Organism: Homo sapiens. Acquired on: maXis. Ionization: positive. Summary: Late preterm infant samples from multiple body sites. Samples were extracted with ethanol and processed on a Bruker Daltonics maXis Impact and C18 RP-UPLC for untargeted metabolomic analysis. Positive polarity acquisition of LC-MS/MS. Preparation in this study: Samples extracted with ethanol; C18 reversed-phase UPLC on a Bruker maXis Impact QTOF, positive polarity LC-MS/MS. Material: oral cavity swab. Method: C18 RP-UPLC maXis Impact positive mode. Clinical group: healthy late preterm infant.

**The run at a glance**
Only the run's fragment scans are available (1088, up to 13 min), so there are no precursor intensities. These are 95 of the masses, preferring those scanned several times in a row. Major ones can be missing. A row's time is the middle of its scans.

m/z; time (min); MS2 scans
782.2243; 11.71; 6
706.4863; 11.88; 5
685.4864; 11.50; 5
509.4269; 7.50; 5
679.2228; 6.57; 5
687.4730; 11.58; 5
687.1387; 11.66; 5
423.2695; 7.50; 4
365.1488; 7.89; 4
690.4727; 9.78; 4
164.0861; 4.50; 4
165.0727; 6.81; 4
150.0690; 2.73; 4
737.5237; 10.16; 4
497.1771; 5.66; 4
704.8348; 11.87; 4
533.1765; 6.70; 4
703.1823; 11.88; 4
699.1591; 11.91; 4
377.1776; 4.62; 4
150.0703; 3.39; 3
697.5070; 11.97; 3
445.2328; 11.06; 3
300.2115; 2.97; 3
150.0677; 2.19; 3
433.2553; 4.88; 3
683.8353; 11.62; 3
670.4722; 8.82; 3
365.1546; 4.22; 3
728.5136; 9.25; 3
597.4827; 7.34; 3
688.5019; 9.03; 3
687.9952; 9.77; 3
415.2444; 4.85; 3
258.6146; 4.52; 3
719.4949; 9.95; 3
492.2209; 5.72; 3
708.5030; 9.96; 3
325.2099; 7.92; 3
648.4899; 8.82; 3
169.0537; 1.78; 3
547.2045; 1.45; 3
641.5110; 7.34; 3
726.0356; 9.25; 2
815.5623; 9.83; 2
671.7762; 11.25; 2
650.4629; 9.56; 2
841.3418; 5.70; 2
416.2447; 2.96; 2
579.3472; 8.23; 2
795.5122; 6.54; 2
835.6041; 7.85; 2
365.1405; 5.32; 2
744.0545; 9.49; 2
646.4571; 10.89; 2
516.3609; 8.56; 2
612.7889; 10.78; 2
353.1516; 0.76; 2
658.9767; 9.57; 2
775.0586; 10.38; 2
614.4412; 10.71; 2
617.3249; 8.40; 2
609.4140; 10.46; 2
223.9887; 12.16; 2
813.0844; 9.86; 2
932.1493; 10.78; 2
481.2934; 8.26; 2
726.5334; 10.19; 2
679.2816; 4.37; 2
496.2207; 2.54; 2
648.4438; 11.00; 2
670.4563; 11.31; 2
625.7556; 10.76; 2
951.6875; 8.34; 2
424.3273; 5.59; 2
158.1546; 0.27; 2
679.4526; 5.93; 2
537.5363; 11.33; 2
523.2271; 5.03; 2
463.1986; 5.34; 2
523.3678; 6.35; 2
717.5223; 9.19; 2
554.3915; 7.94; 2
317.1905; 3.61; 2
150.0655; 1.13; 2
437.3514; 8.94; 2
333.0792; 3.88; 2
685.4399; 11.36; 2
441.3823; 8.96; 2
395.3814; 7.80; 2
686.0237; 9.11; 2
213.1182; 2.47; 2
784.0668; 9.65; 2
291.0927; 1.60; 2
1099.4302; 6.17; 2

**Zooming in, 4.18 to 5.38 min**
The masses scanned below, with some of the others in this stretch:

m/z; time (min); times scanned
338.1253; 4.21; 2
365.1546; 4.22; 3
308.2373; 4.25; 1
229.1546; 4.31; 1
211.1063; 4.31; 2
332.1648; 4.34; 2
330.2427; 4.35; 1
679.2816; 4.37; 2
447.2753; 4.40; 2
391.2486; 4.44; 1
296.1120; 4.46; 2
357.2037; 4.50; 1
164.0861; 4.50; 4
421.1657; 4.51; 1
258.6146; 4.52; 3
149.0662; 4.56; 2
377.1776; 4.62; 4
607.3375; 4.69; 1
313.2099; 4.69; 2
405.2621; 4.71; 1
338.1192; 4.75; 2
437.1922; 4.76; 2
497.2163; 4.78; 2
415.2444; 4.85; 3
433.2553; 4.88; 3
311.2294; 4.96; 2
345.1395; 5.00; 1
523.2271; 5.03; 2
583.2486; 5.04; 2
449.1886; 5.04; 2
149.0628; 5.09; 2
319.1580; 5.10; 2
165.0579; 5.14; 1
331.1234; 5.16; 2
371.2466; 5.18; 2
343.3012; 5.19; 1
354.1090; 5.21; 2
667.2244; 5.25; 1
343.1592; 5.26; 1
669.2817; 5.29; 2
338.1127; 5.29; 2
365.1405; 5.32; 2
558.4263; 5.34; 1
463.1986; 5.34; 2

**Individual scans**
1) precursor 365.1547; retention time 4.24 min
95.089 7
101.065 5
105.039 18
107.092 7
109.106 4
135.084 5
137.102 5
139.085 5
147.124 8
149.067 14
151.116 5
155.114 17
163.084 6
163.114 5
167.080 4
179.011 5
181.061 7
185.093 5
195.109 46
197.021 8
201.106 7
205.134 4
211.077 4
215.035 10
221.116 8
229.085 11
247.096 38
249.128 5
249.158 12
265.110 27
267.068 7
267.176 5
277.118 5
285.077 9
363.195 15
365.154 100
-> Losses from the precursor: H3PO4 to 267.176, C6H12O6 to 185.093. Low-mass fragments fit 147.124 C5H15N4O+. No confident formula. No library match.

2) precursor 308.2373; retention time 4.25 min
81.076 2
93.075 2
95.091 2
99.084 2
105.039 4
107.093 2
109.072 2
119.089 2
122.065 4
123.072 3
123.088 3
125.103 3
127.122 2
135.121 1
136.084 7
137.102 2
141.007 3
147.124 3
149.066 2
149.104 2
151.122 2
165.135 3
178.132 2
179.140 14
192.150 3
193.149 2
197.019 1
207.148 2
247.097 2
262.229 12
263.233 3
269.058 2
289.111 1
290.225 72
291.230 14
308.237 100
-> Losses from the precursor: H2O to 290.225, CH2O2 to 262.229. Candidate ion formulas, none certain: C17H30N3O2+ 0.13. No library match.

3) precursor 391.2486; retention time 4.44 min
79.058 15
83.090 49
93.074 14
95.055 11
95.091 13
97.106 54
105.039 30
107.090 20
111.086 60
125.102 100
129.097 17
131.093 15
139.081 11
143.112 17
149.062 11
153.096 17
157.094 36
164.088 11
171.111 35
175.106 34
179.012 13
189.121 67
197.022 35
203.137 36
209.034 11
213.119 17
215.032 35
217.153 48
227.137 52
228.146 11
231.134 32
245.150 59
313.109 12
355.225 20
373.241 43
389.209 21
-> Losses from the precursor: H2O to 373.241, 2 H2O to 355.225. Ion formula probably C21H36NaO5+. This ion alone may not settle the call. Some main peaks are unassigned, so the spectrum may be mixed.

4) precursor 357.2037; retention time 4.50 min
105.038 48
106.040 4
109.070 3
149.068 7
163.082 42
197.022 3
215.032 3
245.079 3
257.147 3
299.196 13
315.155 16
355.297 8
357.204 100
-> Losses from the precursor: C3H6 to 315.155. Ion formula probably C17H29N2O6+. This ion alone may not settle the call.

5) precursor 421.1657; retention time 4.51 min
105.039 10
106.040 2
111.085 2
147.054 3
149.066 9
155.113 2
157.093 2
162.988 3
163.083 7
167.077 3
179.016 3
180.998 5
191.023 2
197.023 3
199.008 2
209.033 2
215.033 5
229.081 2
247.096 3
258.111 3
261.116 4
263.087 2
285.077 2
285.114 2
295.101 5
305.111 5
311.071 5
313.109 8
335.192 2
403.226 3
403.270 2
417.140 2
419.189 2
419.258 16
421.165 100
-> Ion formula probably C23H26NaO6+. This ion alone may not settle the call.

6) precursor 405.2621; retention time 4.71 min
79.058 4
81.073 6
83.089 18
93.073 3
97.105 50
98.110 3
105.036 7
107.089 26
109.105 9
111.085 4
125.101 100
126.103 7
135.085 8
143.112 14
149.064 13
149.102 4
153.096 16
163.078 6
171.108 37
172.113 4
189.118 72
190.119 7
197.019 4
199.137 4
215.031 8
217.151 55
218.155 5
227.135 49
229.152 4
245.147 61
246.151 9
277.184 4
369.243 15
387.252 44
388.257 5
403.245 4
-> Losses from the precursor: H2O to 387.252, 2 H2O to 369.243. Ion formula probably C24H37O5+. This scan alone may not settle the call. Some main peaks are unassigned, so the spectrum may be mixed.

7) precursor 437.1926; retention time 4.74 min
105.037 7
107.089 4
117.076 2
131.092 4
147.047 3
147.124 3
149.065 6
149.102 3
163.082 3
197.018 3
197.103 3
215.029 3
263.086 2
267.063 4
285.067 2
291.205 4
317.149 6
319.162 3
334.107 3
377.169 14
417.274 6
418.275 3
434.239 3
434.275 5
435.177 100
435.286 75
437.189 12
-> Losses from the precursor: C2H4O2 to 377.169. Ion formula probably C24H30NaO6+.

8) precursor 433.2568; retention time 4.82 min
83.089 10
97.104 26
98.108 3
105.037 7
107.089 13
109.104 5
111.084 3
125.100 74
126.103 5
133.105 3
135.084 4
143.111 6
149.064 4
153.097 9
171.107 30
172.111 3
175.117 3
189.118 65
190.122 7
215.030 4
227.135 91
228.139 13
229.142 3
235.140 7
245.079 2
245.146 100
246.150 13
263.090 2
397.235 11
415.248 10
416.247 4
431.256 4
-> Losses from the precursor: H2O to 415.248, 2 H2O to 397.235. No confident formula. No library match.

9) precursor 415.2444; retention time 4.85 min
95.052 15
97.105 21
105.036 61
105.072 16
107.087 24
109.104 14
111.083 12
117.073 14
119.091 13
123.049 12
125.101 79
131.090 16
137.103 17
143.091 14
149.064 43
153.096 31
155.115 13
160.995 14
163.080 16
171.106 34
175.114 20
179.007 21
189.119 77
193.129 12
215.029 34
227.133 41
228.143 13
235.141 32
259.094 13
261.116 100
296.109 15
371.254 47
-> Losses from the precursor: CO2 to 371.254. Ion formula probably C23H36NaO5+. This ion alone may not settle the call. Some main peaks are unassigned, so the spectrum may be mixed.

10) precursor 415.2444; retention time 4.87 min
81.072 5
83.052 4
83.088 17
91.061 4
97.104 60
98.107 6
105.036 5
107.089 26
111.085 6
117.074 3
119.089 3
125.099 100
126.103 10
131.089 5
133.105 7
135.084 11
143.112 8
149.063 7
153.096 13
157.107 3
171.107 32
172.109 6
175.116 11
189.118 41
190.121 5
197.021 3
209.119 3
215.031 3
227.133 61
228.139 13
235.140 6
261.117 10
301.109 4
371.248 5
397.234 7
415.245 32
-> Ion formula probably C23H36NaO5+. This ion alone may not settle the call. Some main peaks are unassigned, so the spectrum may be mixed.

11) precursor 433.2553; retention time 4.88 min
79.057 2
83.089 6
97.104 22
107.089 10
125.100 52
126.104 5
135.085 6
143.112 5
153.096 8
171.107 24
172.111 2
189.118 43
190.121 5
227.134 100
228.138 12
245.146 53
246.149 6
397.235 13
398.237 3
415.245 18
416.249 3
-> Losses from the precursor: H2O to 415.245, 2 H2O to 397.235. No confident formula. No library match.

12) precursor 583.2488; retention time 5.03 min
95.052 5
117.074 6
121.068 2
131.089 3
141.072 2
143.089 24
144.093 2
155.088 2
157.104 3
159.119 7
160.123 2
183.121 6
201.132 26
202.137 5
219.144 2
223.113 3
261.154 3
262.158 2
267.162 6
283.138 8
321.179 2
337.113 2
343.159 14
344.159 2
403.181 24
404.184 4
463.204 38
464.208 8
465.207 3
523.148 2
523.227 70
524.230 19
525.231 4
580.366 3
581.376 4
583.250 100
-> Losses from the precursor: C2H4O2 to 523.227, C6H12O6 to 403.181. Ion formula probably C33H35N4O6+. This scan alone may not settle the call.

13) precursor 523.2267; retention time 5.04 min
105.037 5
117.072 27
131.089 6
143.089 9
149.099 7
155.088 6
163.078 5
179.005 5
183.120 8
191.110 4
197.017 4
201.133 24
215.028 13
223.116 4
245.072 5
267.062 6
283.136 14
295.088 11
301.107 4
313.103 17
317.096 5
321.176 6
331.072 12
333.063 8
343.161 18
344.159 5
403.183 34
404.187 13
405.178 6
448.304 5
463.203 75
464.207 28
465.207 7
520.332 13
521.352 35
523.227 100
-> Losses from the precursor: C2H4O2 to 463.203, C6H12O6 to 343.161. No confident formula. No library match.

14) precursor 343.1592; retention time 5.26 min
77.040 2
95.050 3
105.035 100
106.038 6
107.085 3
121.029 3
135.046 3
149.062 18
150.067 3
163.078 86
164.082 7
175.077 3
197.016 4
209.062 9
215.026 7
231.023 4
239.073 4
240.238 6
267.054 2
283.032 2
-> Tentatively Di(propylene glycol) dibenzoate, CC(COCC(C)OC(=O)c1ccccc1)OC(=O)c1ccccc1 (C20H22O5, [M+H]+). Class: Benzene and substituted derivatives.
Candidates for C20H22O5 [M+H]+, with the chance of each:
- Di(propylene glycol) dibenzoate, CC(COCC(C)OC(=O)c1ccccc1)OC(=O)c1ccccc1: 0.58
- 2-(2-benzoyloxypropoxy)propyl benzoate, CC(COC(=O)c1ccccc1)OCC(C)OC(=O)c1ccccc1: 0.11
- 3-(3-benzoyloxypropoxy)propyl benzoate, O=C(OCCCOCCCOC(=O)c1ccccc1)c1ccccc1: 0.10
- 2-(1-benzoyloxypropan-2-yloxy)propyl benzoate, CC(COC(=O)c1ccccc1)OC(C)COC(=O)c1ccccc1: 0.09
- not listed: 0.12

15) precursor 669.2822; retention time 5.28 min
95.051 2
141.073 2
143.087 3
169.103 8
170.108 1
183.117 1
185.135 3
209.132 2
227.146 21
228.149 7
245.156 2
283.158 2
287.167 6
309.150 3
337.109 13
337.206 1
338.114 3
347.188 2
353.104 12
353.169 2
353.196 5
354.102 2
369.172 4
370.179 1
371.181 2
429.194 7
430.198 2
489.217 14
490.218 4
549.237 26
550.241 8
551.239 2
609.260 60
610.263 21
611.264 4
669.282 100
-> Losses from the precursor: C2H4O2 to 609.260, C6H12O6 to 489.217. Ion formula probably C30H46NaO15+. This scan alone may not settle the call.

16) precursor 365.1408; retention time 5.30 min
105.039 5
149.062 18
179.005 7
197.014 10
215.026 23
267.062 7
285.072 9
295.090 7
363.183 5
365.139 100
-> Comes out with scan 14, and the two masses fit one molecule, C20H22O5, as [M+H]+ there and [M+Na]+ here. So this ion is probably C20H22NaO5+.

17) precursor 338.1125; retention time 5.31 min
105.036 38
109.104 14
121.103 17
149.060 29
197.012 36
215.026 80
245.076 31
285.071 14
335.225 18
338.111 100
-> Low-mass fragments fit 121.103 C9H13+. Candidate ion formulas, none certain: C16H18F2N3OS+ 0.86. Top candidate: [M+H]+ of C16H17F2N3OS. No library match.

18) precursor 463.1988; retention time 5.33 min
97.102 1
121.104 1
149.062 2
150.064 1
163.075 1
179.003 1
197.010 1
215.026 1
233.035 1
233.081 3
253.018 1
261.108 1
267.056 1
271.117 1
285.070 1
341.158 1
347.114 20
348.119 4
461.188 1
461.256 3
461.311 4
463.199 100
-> Likely formula C22H32O9 ([M+Na]+, ion C22H32NaO9+). This scan alone may not settle the call.

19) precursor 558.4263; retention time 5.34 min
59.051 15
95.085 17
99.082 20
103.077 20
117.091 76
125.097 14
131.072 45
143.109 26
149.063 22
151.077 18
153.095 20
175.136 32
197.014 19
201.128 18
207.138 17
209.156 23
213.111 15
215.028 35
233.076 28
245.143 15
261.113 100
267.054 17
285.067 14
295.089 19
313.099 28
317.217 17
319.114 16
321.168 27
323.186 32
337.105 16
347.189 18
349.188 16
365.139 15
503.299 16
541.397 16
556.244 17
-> Losses from the precursor: NH3 to 541.397. Low-mass fragments fit 103.077 C5H11O2+, 99.082 C6H11O+, 59.051 C3H7O+. No confident formula. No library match.

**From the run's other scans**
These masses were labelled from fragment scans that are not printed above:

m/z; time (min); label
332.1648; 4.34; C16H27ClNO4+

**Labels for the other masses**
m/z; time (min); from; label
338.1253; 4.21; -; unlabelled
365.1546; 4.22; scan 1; unlabelled
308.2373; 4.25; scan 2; unlabelled
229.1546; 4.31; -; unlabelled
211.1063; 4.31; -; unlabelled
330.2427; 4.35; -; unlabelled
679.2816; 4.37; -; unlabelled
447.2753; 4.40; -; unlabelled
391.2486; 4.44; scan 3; tentatively C21H36NaO5+ (the spectrum may be mixed)
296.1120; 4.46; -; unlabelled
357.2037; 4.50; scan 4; tentatively C17H29N2O6+
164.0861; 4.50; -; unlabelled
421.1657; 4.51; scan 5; tentatively C23H26NaO6+
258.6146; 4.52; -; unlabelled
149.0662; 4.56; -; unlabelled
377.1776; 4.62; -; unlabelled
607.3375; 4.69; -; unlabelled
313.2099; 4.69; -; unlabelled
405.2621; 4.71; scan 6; tentatively C24H37O5+ (the spectrum may be mixed)
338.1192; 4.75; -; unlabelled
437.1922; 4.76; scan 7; tentatively C24H30NaO6+
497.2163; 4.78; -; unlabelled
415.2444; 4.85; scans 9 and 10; tentatively C23H36NaO5+ (the spectrum may be mixed)
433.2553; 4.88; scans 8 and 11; unlabelled
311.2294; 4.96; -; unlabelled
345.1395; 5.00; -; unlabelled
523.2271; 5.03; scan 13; unlabelled
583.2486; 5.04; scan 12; tentatively C33H35N4O6+
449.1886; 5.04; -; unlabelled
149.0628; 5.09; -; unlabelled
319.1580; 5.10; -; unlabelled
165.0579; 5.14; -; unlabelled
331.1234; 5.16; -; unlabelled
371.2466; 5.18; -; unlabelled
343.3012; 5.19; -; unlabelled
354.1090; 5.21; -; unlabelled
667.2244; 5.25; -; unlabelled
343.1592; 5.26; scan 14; tentatively Di(propylene glycol) dibenzoate, C20H22O5 [M+H]+, usually a lab contaminant
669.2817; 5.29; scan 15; tentatively C30H46NaO15+
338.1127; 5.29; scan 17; unlabelled
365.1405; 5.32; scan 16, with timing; probably [M+Na]+ of the molecule that gives 343.1592 (tentatively Di(propylene glycol) dibenzoate), usually a lab contaminant
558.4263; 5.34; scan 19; unlabelled
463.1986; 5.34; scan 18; probably C22H32O9 [M+Na]+

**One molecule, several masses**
- At 5.26 min, 2 masses probably come from one molecule, tentatively Di(propylene glycol) dibenzoate (C20H22O5), usually a lab contaminant: 343.1592 [M+H]+ and 365.1405 [M+Na]+.